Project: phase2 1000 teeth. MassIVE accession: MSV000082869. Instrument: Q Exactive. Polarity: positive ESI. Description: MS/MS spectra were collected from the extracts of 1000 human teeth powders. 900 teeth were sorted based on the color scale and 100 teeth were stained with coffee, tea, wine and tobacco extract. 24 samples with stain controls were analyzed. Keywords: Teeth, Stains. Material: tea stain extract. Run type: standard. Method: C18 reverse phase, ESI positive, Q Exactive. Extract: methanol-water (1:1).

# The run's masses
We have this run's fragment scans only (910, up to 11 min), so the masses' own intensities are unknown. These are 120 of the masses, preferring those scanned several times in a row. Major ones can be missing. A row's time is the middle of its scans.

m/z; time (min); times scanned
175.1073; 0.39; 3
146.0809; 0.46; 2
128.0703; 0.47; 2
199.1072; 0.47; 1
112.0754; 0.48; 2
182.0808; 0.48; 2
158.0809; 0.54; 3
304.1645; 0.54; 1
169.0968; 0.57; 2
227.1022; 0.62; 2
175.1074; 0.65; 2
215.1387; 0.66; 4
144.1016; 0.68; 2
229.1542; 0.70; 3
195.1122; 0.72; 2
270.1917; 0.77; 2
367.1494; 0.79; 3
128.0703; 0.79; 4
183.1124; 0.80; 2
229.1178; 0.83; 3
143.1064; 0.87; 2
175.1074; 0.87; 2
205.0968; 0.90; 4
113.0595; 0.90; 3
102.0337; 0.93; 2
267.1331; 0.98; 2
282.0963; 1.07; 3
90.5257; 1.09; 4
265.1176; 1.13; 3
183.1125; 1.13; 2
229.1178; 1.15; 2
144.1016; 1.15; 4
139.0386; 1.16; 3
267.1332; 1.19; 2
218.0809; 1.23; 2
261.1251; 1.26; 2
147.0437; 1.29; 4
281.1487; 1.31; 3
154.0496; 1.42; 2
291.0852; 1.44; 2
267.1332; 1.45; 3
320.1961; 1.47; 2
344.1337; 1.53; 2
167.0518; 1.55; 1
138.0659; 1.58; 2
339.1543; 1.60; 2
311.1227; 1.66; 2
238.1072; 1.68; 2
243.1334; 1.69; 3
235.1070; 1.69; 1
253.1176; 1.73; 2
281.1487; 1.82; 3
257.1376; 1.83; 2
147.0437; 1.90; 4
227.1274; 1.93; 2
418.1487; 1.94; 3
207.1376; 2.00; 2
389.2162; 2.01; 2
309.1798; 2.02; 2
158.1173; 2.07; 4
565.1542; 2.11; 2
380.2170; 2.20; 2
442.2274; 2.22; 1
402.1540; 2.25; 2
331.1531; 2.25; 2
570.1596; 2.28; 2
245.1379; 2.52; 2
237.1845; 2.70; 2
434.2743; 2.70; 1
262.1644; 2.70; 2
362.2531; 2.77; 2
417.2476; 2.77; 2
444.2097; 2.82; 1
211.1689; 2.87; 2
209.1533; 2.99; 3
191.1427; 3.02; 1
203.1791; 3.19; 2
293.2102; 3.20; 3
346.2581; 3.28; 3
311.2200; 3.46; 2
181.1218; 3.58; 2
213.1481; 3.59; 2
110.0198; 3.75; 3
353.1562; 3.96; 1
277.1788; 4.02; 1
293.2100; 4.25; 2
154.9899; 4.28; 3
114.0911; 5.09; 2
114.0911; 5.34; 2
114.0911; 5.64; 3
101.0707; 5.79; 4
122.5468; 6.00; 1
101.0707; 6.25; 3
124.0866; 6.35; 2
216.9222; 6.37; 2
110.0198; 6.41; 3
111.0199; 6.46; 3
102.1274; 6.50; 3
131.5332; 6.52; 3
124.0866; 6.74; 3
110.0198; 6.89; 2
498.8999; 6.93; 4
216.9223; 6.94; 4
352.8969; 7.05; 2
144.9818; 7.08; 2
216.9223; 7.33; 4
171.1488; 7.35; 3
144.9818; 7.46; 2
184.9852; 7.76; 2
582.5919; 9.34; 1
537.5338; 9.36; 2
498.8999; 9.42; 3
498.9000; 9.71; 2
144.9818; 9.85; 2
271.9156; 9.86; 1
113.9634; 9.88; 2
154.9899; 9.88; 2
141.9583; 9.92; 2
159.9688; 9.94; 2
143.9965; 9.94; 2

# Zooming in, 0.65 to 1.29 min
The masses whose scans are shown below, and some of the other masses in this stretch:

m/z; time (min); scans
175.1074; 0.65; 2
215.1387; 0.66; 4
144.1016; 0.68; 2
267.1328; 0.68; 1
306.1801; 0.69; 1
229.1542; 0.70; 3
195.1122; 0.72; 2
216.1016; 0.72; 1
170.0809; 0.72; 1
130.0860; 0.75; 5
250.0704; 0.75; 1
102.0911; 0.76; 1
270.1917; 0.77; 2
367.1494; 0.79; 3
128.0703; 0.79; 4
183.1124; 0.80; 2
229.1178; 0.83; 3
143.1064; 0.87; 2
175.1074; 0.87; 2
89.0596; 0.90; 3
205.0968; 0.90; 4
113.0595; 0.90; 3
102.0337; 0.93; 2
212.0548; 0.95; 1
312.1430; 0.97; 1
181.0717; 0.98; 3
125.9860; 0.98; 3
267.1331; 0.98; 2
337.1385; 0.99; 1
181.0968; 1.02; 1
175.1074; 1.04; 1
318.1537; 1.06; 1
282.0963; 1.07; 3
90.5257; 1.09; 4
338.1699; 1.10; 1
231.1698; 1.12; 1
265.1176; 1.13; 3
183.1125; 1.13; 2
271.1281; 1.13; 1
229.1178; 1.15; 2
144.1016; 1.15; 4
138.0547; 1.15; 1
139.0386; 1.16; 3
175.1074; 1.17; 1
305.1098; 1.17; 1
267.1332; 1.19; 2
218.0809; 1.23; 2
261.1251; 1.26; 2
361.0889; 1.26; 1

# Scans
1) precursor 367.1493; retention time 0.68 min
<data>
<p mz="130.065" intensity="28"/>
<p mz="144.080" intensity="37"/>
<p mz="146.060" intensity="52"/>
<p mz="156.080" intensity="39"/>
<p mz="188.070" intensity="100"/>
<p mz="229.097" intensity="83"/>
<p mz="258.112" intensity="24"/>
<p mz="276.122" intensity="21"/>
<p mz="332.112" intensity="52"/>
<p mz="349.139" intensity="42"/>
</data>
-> Tentative: 1-beta-D-Glucopyranosyl-L-tryptophan (C17H22N2O7, [M+H]+), OCC1OC(n2cc(CC(N)C(=O)O)c3ccccc32)C(O)C(O)C1O, or a close isomer.
Fragment ions:
332.112 C17H18NO6+ (H2O + NH3 lost)
276.122 C15H18NO4+ (C2H5NO3 lost)
258.112 C15H16NO3+
229.097 C13H13N2O2+
188.070 C11H10NO2+
156.080 C11H10N+
146.060 C9H8NO+
144.080 C10H10N+
130.065 C9H8N+

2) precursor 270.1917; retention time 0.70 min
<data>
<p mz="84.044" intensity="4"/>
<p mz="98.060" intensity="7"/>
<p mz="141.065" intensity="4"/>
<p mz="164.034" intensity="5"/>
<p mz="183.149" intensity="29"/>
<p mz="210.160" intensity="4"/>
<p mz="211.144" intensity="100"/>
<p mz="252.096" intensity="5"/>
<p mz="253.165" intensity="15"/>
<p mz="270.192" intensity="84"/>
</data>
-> Tentatively cyclo(L-Leu-Arg), CC(C)CC1NC(=O)C(CCCNC(=N)N)NC1=O or a related isomer (C12H23N5O2, [M+H]+). Estimated probability 0.50.
Fragment ions:
270.192 C12H24N5O2+ precursor
253.165 C12H21N4O2+ (NH3 lost)
211.144 C11H19N2O2+ (CH5N3 lost)
183.149 C10H19N2O+ (C2H5N3O lost)
98.060 C5H8NO+
Chance of each structure for C12H23N5O2 [M+H]+:
cyclo(L-Leu-Arg), CC(C)CC1NC(=O)C(CCCNC(=N)N)NC1=O (0.42)
CCC(C)C1NC(=O)C(CCCNC(=N)N)NC1=O (in silico) (0.08)
something else (0.50)

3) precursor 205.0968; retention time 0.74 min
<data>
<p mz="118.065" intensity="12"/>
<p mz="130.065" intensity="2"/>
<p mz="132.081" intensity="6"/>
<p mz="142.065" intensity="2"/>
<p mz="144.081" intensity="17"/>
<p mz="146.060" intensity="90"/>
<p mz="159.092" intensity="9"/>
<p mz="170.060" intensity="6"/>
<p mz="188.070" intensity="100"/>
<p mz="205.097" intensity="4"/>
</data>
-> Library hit: Tryptophan; C11H12N2O2; [M+H]+; NC(Cc1c[nH]c2ccccc12)C(=O)O. The isomer O=C(O)CNCc1c[nH]c2ccccc12 fits about as well.
Fragment ions:
205.097 C11H13N2O2+ precursor
188.070 C11H10NO2+ (NH3 lost)
170.060 C11H8NO+ (H2O + NH3 lost)
159.092 C10H11N2+ (CH2O2 lost)
146.060 C9H8NO+ (C2H5NO lost)
144.081 C10H10N+ (CH3NO2 lost)
142.065 C10H8N+ (CH5NO2 lost)
132.081 C9H10N+ (C2H3NO2 lost)
130.065 C9H8N+ (C2H5NO2 lost)
118.065 C8H8N+ (C3H5NO2 lost)

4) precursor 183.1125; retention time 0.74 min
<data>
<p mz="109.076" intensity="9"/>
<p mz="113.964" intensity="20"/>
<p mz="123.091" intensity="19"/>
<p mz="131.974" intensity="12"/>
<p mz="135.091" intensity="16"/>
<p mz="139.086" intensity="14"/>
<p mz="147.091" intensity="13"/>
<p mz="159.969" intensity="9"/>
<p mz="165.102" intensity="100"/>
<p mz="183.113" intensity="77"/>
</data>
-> Ion formula C9H15N2O2+; adduct and structure open. This scan alone may not settle the call. Estimated probability 0.98.
Fragment ions:
183.113 C9H15N2O2+ precursor
165.102 C9H13N2O+ (H2O lost)
147.091 C9H11N2+ (2 H2O lost)
139.086 C7H11N2O+ (C2H4O lost)
135.091 C8H11N2+ (CH4O2 lost)
123.091 C7H11N2+ (C2H4O2 lost)
109.076 C6H9N2+ (C3H6O2 lost)

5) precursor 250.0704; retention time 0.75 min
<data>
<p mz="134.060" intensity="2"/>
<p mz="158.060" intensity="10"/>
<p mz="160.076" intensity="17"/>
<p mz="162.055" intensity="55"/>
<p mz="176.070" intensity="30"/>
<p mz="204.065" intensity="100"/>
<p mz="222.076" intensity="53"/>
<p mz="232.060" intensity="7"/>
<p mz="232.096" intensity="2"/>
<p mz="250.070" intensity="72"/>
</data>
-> Ion C12H12NO5+, likely [M+H]+ of C12H11NO5; structure open. Estimated probability 0.78.
Fragment ions:
250.070 C12H12NO5+ precursor
232.060 C12H10NO4+ (H2O lost)
222.076 C11H12NO4+ (CO lost)
204.065 C11H10NO3+ (CH2O2 lost)
176.070 C10H10NO2+ (C2H2O3 lost)
162.055 C9H8NO2+ (C3H4O3 lost)
160.076 C10H10NO+ (C2H2O4 lost)
158.060 C10H8NO+ (C2H4O4 lost)

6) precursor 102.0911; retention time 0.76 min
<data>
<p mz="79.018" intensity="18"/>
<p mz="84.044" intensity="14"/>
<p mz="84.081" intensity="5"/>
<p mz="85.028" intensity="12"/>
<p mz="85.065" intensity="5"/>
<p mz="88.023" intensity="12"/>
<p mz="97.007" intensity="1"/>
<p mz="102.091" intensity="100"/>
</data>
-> Ion formula C5H12NO+; adduct and structure open.

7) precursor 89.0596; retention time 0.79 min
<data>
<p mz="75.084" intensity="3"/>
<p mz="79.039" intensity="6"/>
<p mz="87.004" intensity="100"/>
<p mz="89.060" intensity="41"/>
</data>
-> Tentative composition C4H9O2+. Possibly formed in the source.

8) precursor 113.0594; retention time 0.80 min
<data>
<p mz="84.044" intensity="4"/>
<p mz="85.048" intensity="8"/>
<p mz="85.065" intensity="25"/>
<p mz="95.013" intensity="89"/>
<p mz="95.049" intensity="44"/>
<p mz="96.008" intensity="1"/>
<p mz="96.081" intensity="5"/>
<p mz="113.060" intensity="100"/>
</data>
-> Ion C6H9O2+, likely [M+H]+ of C6H8O2; structure open.

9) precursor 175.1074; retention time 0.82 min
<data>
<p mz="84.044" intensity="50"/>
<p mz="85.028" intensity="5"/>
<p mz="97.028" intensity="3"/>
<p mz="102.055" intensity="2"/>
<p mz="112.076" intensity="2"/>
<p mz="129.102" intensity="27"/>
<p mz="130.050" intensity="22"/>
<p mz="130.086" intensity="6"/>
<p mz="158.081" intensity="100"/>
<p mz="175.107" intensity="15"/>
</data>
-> Likely Theanine, CCNC(=O)CCC(N)C(=O)O (C7H14N2O3, [M+H]+). Estimated probability 0.88.
Fragment ions:
175.107 C7H15N2O3+ precursor
158.081 C7H12NO3+ (NH3 lost)
130.086 C6H12NO2+ (CH3NO lost)
130.050 C5H8NO3+ (C2H7N lost)
129.102 C6H13N2O+ (CH2O2 lost)
85.028 C4H5O2+ (C3H10N2O lost)
84.044 C4H6NO+ (C3H9NO2 lost)
Chance of each structure for C7H14N2O3 [M+H]+:
Theanine, CCNC(=O)CCC(N)C(=O)O (0.88)
something else (0.12)

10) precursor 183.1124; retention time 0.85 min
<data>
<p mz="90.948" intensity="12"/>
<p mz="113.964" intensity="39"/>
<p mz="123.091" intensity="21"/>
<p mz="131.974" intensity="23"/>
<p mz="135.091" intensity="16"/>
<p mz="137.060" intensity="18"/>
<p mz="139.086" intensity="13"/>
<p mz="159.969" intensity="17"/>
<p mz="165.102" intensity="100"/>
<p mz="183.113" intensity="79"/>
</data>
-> Ion C9H15N2O2+, likely [M+H]+ of C9H14N2O2; structure open. This scan alone may not settle the call. Estimated probability 0.75.
Fragment ions:
183.113 C9H15N2O2+ precursor
165.102 C9H13N2O+ (H2O lost)
139.086 C7H11N2O+ (C2H4O lost)
137.060 C8H9O2+ (CH6N2 lost)
135.091 C8H11N2+ (CH4O2 lost)
123.091 C7H11N2+ (C2H4O2 lost)

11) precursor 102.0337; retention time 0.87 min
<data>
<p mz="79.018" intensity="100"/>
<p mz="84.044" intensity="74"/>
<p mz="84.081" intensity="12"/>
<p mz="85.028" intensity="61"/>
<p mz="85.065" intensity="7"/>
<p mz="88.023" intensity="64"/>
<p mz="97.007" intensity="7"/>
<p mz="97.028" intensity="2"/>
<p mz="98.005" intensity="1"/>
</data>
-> Formula: undetermined. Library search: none.

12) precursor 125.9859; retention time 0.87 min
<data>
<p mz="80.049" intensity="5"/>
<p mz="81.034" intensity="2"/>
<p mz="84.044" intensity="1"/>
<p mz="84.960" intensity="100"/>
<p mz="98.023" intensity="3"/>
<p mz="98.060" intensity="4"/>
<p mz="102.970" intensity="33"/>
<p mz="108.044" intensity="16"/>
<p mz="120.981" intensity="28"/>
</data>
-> Reads as calcium adduct ion (CaC3H4NO2+). Estimated probability 0.65.

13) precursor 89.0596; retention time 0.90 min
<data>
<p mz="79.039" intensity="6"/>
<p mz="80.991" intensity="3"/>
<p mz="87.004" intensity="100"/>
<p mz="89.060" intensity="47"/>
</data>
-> Tentative composition C4H9O2+.

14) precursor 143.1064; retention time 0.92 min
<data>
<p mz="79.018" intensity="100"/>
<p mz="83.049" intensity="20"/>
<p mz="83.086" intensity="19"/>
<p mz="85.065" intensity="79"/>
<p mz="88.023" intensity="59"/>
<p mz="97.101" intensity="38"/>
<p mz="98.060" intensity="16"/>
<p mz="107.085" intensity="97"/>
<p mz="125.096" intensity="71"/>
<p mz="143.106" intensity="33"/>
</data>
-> Ion C8H15O2+, likely [M+H]+ of C8H14O2; structure open. Estimated probability 0.89.
Fragment ions:
143.106 C8H15O2+ precursor
125.096 C8H13O+ (H2O lost)
107.085 C8H11+ (2 H2O lost)
97.101 C7H13+ (CH2O2 lost)
85.065 C5H9O+ (C3H6O lost)
83.086 C6H11+ (C2H4O2 lost)
83.049 C5H7O+ (C3H8O lost)
Chance of each structure for C8H14O2 [M+H]+:
octane-2,7-dione, CC(=O)CCCCC(C)=O (0.05)
3-methylheptane-2,6-dione, CC(=O)CCC(C)C(C)=O (0.04)
2-methyl-6-oxoheptanal, CC(=O)CCCC(C)C=O (0.03)
something else (0.88)

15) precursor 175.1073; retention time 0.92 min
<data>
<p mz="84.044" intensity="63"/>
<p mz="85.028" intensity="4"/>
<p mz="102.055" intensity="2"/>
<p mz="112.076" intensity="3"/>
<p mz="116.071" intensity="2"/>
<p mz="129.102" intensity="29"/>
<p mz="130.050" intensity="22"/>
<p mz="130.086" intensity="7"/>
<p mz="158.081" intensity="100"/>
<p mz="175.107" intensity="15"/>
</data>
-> Likely Theanine, CCNC(=O)CCC(N)C(=O)O (C7H14N2O3, [M+H]+). Estimated probability 0.88.
Fragment ions:
175.107 C7H15N2O3+ precursor
158.081 C7H12NO3+ (NH3 lost)
130.086 C6H12NO2+ (CH3NO lost)
130.050 C5H8NO3+ (C2H7N lost)
129.102 C6H13N2O+ (CH2O2 lost)
85.028 C4H5O2+ (C3H10N2O lost)
84.044 C4H6NO+ (C3H9NO2 lost)
Chance of each structure for C7H14N2O3 [M+H]+:
Theanine, CCNC(=O)CCC(N)C(=O)O (0.88)
something else (0.12)

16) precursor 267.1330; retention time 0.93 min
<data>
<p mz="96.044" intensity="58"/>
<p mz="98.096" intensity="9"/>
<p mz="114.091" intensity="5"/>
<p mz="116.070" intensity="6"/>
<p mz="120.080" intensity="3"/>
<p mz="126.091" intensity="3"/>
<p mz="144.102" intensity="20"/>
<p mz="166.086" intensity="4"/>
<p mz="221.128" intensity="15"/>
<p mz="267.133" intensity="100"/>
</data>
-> Tentatively 3-methyl-2-(2-pyridin-3-yloxypropanoylamino)butanoic acid, CC(Oc1cccnc1)C(=O)NC(C(=O)O)C(C)C (C13H18N2O4, [M+H]+). Estimated probability 0.51. Class: Carboxylic acids and derivatives.
Fragment ions:
267.133 C13H19N2O4+ precursor
221.128 C12H17N2O2+ (CH2O2 lost)
166.086 C9H12NO2+
144.102 C7H14NO2+
126.091 C7H12NO+
120.080 C8H10N+
116.070 C5H10NO2+
114.091 C6H12NO+
98.096 C6H12N+
96.044 C5H6NO+
Chance of each structure for C13H18N2O4 [M+H]+:
3-methyl-2-(2-pyridin-3-yloxypropanoylamino)butanoic acid, CC(Oc1cccnc1)C(=O)NC(C(=O)O)C(C)C (0.51)
something else (0.49)

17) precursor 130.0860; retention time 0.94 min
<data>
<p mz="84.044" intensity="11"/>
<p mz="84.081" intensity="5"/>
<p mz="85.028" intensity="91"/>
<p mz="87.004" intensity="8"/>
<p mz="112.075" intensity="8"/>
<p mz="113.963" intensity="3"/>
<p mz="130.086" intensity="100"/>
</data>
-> Ion formula C6H12NO2+; adduct and structure open. Estimated probability 1.00.
Fragment ions:
130.086 C6H12NO2+ precursor
112.075 C6H10NO+ (H2O lost)
85.028 C4H5O2+ (C2H7N lost)
84.081 C5H10N+ (CH2O2 lost)
84.044 C4H6NO+ (C2H6O lost)
Chance of each structure for C6H11NO2 [M+H]+:
N-ethyl-4-hydroxybut-2-enamide, CCNC(=O)C=CCO (0.15)
something else (0.85)

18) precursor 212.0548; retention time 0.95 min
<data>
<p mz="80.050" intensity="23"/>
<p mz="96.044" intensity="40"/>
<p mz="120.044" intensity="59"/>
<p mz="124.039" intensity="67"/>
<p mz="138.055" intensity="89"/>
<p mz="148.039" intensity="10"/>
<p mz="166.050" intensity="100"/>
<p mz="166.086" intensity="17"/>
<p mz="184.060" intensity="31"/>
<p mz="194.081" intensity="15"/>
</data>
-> Ion C9H10NO5+, likely [M+H]+ of C9H9NO5; structure open. Estimated probability 0.93.
Fragment ions:
184.060 C8H10NO4+ (CO lost)
166.050 C8H8NO3+ (CH2O2 lost)
148.039 C8H6NO2+ (CH2O2 + H2O lost)
138.055 C7H8NO2+ (C2H2O3 lost)
124.039 C6H6NO2+ (C3H4O3 lost)
120.044 C7H6NO+ (C2H4O4 lost)
96.044 C5H6NO+
80.050 C5H6N+

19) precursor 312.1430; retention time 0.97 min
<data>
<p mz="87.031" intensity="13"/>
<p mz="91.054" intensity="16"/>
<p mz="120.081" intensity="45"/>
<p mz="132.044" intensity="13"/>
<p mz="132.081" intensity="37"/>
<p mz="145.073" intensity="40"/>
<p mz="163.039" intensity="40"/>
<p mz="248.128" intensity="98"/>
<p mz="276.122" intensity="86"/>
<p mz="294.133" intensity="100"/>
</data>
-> Ion C15H22NO6+, likely [M+H]+ of C15H21NO6; structure open. Estimated probability 0.97.
Fragment ions:
294.133 C15H20NO5+ (H2O lost)
276.122 C15H18NO4+ (2 H2O lost)
248.128 C14H18NO3+ (CH2O2 + H2O lost)
163.039 C9H7O3+
132.081 C9H10N+
132.044 C8H6NO+
120.081 C8H10N+
91.054 C7H7+
Chance of each structure for C15H21NO6 [M+H]+:
CC1OC(O)(CNC(Cc2ccccc2)C(=O)O)C(O)C1O (in silico) (0.13)
something else (0.87)

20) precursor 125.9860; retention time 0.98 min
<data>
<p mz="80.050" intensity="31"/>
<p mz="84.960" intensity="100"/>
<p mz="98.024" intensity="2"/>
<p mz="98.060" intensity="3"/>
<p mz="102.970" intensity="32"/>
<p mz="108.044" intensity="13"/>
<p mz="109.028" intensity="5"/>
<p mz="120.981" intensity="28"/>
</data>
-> Reads as calcium adduct ion (CaC3H4NO2+). Estimated probability 0.65.

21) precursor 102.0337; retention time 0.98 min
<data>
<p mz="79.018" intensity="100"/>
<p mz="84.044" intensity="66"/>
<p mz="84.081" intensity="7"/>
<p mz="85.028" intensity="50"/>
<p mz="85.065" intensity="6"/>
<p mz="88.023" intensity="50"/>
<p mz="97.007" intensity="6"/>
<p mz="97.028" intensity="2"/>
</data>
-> Formula: undetermined. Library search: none.

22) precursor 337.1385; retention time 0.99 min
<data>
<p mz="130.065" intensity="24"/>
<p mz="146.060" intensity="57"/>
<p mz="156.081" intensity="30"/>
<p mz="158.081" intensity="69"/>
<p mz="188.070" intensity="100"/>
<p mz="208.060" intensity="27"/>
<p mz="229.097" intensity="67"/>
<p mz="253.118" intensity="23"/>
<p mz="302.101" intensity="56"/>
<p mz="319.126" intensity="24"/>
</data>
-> Ion formula C16H21N2O6+; adduct and structure open. Estimated probability 1.00.
Fragment ions:
302.101 C16H16NO5+ (H2O + NH3 lost)
253.118 C12H17N2O4+ (C4H4O2 lost)
229.097 C13H13N2O2+
208.060 C10H10NO4+
188.070 C11H10NO2+
158.081 C7H12NO3+
156.081 C11H10N+
146.060 C9H8NO+
130.065 C9H8N+

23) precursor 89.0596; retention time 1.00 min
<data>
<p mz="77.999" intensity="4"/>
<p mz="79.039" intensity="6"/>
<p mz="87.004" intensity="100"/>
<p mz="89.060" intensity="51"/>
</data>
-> Ion formula C4H9O2+; adduct and structure open. This scan alone may not settle the call.

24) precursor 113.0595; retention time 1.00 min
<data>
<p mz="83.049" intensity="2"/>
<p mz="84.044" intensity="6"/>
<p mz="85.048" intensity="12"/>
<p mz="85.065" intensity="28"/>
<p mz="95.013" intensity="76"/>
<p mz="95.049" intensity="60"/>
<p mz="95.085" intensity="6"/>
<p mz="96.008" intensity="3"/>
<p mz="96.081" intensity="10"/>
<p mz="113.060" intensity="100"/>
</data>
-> Ion formula C6H9O2+; adduct and structure open. This scan alone may not settle the call.

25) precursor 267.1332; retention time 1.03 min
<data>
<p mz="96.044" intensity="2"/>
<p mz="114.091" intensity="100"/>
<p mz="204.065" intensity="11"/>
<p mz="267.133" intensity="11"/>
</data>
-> Ion C13H19N2O4+, likely [M+H]+ of C13H18N2O4; structure open. Estimated probability 0.77.
Fragment ions:
267.133 C13H19N2O4+ precursor
204.065 C11H10NO3+
114.091 C6H12NO+

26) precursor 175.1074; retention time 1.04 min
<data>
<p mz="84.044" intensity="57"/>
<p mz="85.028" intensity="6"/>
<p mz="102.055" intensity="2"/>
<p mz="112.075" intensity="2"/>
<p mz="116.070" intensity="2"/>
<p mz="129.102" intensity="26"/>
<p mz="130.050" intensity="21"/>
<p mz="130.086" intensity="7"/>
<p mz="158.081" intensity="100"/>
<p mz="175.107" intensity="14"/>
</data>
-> Likely Theanine, CCNC(=O)CCC(N)C(=O)O (C7H14N2O3, [M+H]+). Estimated probability 0.88.
Fragment ions:
175.107 C7H15N2O3+ precursor
158.081 C7H12NO3+ (NH3 lost)
130.086 C6H12NO2+ (CH3NO lost)
130.050 C5H8NO3+ (C2H7N lost)
129.102 C6H13N2O+ (CH2O2 lost)
85.028 C4H5O2+ (C3H10N2O lost)
84.044 C4H6NO+ (C3H9NO2 lost)
Chance of each structure for C7H14N2O3 [M+H]+:
Theanine, CCNC(=O)CCC(N)C(=O)O (0.88)
something else (0.12)

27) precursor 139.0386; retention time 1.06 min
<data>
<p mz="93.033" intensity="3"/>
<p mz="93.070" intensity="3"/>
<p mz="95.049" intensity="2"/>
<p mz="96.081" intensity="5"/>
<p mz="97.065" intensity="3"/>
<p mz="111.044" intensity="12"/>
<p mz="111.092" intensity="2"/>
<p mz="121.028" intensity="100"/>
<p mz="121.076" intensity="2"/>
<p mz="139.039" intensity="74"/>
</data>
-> [M+H]+, C7H6O3, O=C(O)c1ccccc1O, Salicylic acid [level 2].
Fragment ions:
139.039 C7H7O3+ precursor
121.028 C7H5O2+ (H2O lost)
111.044 C6H7O2+ (CO lost)
95.049 C6H7O+ (CO2 lost)
93.033 C6H5O+ (CH2O2 lost)

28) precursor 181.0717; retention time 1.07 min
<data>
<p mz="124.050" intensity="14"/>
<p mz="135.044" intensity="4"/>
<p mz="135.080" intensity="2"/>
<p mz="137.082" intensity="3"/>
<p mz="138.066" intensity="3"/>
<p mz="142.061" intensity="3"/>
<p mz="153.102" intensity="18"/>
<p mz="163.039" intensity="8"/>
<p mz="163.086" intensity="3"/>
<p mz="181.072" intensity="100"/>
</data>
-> Ion C7H9N4O2+, likely [M+H]+ of C7H8N4O2; structure open.

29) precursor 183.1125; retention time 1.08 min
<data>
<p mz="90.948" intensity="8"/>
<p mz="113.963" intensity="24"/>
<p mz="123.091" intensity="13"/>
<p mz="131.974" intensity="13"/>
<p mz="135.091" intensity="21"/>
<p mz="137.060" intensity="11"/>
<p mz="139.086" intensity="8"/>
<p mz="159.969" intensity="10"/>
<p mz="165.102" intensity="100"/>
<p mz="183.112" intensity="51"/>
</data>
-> Ion C9H15N2O2+, likely [M+H]+ of C9H14N2O2; structure open. This scan alone may not settle the call. Estimated probability 0.75.
Fragment ions:
183.112 C9H15N2O2+ precursor
165.102 C9H13N2O+ (H2O lost)
139.086 C7H11N2O+ (C2H4O lost)
137.060 C8H9O2+ (CH6N2 lost)
135.091 C8H11N2+ (CH4O2 lost)
123.091 C7H11N2+ (C2H4O2 lost)

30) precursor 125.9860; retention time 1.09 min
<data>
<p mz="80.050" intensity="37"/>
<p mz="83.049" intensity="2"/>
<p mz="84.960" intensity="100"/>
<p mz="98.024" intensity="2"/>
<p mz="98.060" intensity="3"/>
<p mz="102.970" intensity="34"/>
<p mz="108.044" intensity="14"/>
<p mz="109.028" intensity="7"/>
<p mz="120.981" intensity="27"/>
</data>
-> Reads as calcium adduct ion (CaC3H4NO2+). Estimated probability 0.65.

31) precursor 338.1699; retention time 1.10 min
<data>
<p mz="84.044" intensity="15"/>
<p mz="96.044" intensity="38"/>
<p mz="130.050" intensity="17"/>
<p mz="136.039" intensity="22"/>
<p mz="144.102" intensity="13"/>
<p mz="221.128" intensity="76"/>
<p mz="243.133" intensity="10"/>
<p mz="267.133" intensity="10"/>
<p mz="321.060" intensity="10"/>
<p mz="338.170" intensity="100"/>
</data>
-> Candidate ion formulas, none certain: C16H24N3O5+, score 0.89. The first would be C16H23N3O5 as [M+H]+. If C16H24N3O5+: assigned product ions: 267.133 C13H19N2O4+, 243.133 C11H19N2O4+, 221.128 C12H17N2O2+, 144.102 C7H14NO2+, 136.039 C7H6NO2+, 130.050 C5H8NO3+, 96.044 C5H6NO+, 84.044 C4H6NO+. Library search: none.

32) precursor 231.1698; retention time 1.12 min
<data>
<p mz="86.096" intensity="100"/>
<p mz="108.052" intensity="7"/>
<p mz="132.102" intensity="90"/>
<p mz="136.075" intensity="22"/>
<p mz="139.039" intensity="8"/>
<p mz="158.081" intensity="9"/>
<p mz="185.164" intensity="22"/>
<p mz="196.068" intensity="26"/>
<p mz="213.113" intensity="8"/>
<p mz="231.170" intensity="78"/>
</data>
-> Ion C11H23N2O3+, likely [M+H]+ of C11H22N2O3; structure open. Estimated probability 0.93.
Fragment ions:
231.170 C11H23N2O3+ precursor
185.164 C10H21N2O+ (CH2O2 lost)
158.081 C7H12NO3+ (C4H11N lost)
136.075 C8H10NO+
132.102 C6H14NO2+ (C5H9NO lost)
86.096 C5H12N+
Chance of each structure for C11H22N2O3 [M+H]+:
Valylleucine, CC(C)CC(NC(=O)C(N)C(C)C)C(=O)O (0.25)
ValylIsoleucine, CCC(C)C(NC(=O)C(N)C(C)C)C(=O)O (0.11)
Leucylvaline, CC(C)CC(N)C(=O)NC(C(=O)O)C(C)C (0.04)
something else (0.60)

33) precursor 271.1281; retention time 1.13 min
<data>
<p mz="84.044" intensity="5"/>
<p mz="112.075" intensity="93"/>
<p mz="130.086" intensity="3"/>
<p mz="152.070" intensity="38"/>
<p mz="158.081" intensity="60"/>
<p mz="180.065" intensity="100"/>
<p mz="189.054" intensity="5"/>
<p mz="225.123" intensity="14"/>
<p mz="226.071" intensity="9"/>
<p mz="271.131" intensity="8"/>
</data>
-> Ion C12H19N2O5+, likely [M+H]+ of C12H18N2O5; structure open. Estimated probability 0.87.
Fragment ions:
271.131 C12H19N2O5+ precursor
226.071 C10H12NO5+ (C2H7N lost)
225.123 C11H17N2O3+ (CH2O2 lost)
189.054 C11H9O3+
180.065 C9H10NO3+ (C3H9NO2 lost)
158.081 C7H12NO3+
152.070 C8H10NO2+
112.075 C6H10NO+
84.044 C4H6NO+
Chance of each structure for C12H18N2O5 [M+H]+:
C#CCC(NC(=O)CCC(NCC)C(=O)O)C(=O)O (in silico) (0.13)
C#CCC(NC(=O)CCC(C(=O)O)N(C)C)C(=O)O (in silico) (0.05)
something else (0.82)

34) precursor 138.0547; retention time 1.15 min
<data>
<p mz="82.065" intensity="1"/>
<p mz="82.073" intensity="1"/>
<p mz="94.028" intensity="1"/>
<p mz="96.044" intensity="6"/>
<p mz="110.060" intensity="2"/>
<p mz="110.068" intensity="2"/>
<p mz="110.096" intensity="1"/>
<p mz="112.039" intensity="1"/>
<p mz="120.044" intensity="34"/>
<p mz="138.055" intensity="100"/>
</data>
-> Ion formula C7H8NO2+; adduct and structure open. Estimated probability 1.00.
Fragment ions:
138.055 C7H8NO2+ precursor
120.044 C7H6NO+ (H2O lost)
110.060 C6H8NO+ (CO lost)
96.044 C5H6NO+ (C2H2O lost)

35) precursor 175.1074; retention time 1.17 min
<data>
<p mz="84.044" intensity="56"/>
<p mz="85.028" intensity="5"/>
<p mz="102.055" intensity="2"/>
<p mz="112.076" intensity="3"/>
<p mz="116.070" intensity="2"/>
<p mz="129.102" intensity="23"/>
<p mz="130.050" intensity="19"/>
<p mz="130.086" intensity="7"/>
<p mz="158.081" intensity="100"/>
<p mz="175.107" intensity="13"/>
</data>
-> Likely Theanine, CCNC(=O)CCC(N)C(=O)O (C7H14N2O3, [M+H]+). Estimated probability 0.88.
Fragment ions:
175.107 C7H15N2O3+ precursor
158.081 C7H12NO3+ (NH3 lost)
130.086 C6H12NO2+ (CH3NO lost)
130.050 C5H8NO3+ (C2H7N lost)
129.102 C6H13N2O+ (CH2O2 lost)
85.028 C4H5O2+ (C3H10N2O lost)
84.044 C4H6NO+ (C3H9NO2 lost)
Chance of each structure for C7H14N2O3 [M+H]+:
Theanine, CCNC(=O)CCC(N)C(=O)O (0.88)
something else (0.12)

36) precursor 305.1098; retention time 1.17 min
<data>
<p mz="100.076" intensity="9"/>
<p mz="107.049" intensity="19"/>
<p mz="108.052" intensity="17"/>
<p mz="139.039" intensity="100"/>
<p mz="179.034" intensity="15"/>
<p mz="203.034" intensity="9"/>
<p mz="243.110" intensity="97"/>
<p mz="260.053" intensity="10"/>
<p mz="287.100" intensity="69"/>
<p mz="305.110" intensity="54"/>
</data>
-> Tentative composition C13H18N2NaO5+. Estimated probability 0.85.
Fragment ions:
305.110 C13H18N2NaO5+ precursor
287.100 C13H16N2NaO4+ (H2O lost)
260.053 C11H11NNaO5+ (C2H7N lost)
243.110 C12H16N2NaO2+ (CH2O3 lost)
203.034 C11H7O4+
179.034 C9H7O4+
139.039 C7H7O3+
107.049 C7H7O+
100.076 C5H10NO+

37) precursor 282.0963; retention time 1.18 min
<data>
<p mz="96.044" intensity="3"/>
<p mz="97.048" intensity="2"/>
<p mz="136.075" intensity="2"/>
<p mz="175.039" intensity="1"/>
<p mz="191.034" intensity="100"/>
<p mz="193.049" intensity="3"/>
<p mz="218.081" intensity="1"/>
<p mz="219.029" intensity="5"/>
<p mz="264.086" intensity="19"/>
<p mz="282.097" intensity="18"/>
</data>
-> Ion formula C13H16NO6+; adduct and structure open. Estimated probability 0.99.
Fragment ions:
282.097 C13H16NO6+ precursor
264.086 C13H14NO5+ (H2O lost)
219.029 C11H7O5+
191.034 C10H7O4+ (C3H9NO2 lost)

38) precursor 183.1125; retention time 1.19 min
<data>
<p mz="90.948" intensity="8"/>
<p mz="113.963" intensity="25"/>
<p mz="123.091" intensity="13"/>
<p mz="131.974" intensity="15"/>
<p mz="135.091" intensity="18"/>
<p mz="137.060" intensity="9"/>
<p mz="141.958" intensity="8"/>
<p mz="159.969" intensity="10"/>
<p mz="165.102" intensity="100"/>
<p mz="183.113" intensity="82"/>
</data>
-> Ion C9H15N2O2+, likely [M+H]+ of C9H14N2O2; structure open. This scan alone may not settle the call. Estimated probability 0.75.
Fragment ions:
183.113 C9H15N2O2+ precursor
165.102 C9H13N2O+ (H2O lost)
137.060 C8H9O2+ (CH6N2 lost)
135.091 C8H11N2+ (CH4O2 lost)
123.091 C7H11N2+ (C2H4O2 lost)

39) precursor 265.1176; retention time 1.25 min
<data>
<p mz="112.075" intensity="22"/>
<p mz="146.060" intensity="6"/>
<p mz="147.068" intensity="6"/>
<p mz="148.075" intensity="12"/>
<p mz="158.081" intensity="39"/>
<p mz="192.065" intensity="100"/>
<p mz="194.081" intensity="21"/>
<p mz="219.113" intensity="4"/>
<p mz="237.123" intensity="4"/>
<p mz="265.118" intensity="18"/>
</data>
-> Ion formula C13H17N2O4+; adduct and structure open. Estimated probability 0.99.
Fragment ions:
265.118 C13H17N2O4+ precursor
219.113 C12H15N2O2+ (CH2O2 lost)
194.081 C10H12NO3+ (C3H5NO lost)
192.065 C10H10NO3+ (C3H7NO lost)
158.081 C7H12NO3+
148.075 C9H10NO+
146.060 C9H8NO+
112.075 C6H10NO+

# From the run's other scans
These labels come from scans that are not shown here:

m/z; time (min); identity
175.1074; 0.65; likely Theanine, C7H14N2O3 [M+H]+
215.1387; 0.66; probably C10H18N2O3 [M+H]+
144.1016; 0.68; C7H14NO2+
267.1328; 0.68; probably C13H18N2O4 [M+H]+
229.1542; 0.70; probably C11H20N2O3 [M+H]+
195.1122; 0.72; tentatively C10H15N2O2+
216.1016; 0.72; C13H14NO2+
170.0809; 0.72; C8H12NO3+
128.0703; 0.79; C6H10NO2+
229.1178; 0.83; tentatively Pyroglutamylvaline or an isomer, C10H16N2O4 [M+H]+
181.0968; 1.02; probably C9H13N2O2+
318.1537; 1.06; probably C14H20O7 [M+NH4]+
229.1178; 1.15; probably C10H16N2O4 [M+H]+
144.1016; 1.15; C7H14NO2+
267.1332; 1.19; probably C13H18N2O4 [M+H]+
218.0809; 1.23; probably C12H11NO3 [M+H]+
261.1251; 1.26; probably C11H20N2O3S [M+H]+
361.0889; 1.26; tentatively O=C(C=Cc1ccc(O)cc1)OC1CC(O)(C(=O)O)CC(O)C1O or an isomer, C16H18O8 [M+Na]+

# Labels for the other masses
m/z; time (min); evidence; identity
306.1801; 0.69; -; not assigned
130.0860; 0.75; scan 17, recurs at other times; C6H12NO2+ (perhaps background, or a peak's tail)
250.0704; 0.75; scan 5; probably C12H11NO5 [M+H]+
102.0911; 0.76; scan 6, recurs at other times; probably C5H12NO+ (perhaps background, or a peak's tail)
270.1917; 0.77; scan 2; tentatively cyclo(L-Leu-Arg) or an isomer, C12H23N5O2 [M+H]+
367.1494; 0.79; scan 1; tentatively 1-beta-D-Glucopyranosyl-L-tryptophan or an isomer, C17H22N2O7 [M+H]+
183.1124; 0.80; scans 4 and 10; probably C9H14N2O2 [M+H]+
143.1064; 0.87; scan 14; probably C8H14O2 [M+H]+
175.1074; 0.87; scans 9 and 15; likely Theanine, C7H14N2O3 [M+H]+
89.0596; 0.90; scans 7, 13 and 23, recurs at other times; tentatively C4H9O2+ (perhaps background, or a peak's tail)
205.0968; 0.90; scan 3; putatively Tryptophan or an isomer, C11H12N2O2 [M+H]+
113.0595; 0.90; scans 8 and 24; probably C6H8O2 [M+H]+
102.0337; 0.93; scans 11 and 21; not assigned
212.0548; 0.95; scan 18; probably C9H9NO5 [M+H]+
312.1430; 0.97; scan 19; probably C15H21NO6 [M+H]+
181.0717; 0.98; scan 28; probably C7H8N4O2 [M+H]+
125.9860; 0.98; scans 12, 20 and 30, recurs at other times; probably a calcium adduct ion (perhaps background, or a peak's tail)
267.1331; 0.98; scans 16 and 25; tentatively 3-methyl-2-(2-pyridin-3-yloxypropanoylamino)butanoic acid, C13H18N2O4 [M+H]+
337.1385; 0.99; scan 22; C16H21N2O6+
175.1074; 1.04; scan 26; likely Theanine, C7H14N2O3 [M+H]+
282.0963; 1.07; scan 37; C13H16NO6+
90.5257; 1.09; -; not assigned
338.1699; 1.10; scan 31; not assigned
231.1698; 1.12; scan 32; probably C11H22N2O3 [M+H]+
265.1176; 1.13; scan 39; C13H17N2O4+
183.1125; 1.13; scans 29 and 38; probably C9H14N2O2 [M+H]+
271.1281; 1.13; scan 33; probably C12H18N2O5 [M+H]+
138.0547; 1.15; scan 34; C7H8NO2+
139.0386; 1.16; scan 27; putatively Salicylic acid, C7H6O3 [M+H]+
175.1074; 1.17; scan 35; likely Theanine, C7H14N2O3 [M+H]+
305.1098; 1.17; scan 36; tentatively C13H18N2NaO5+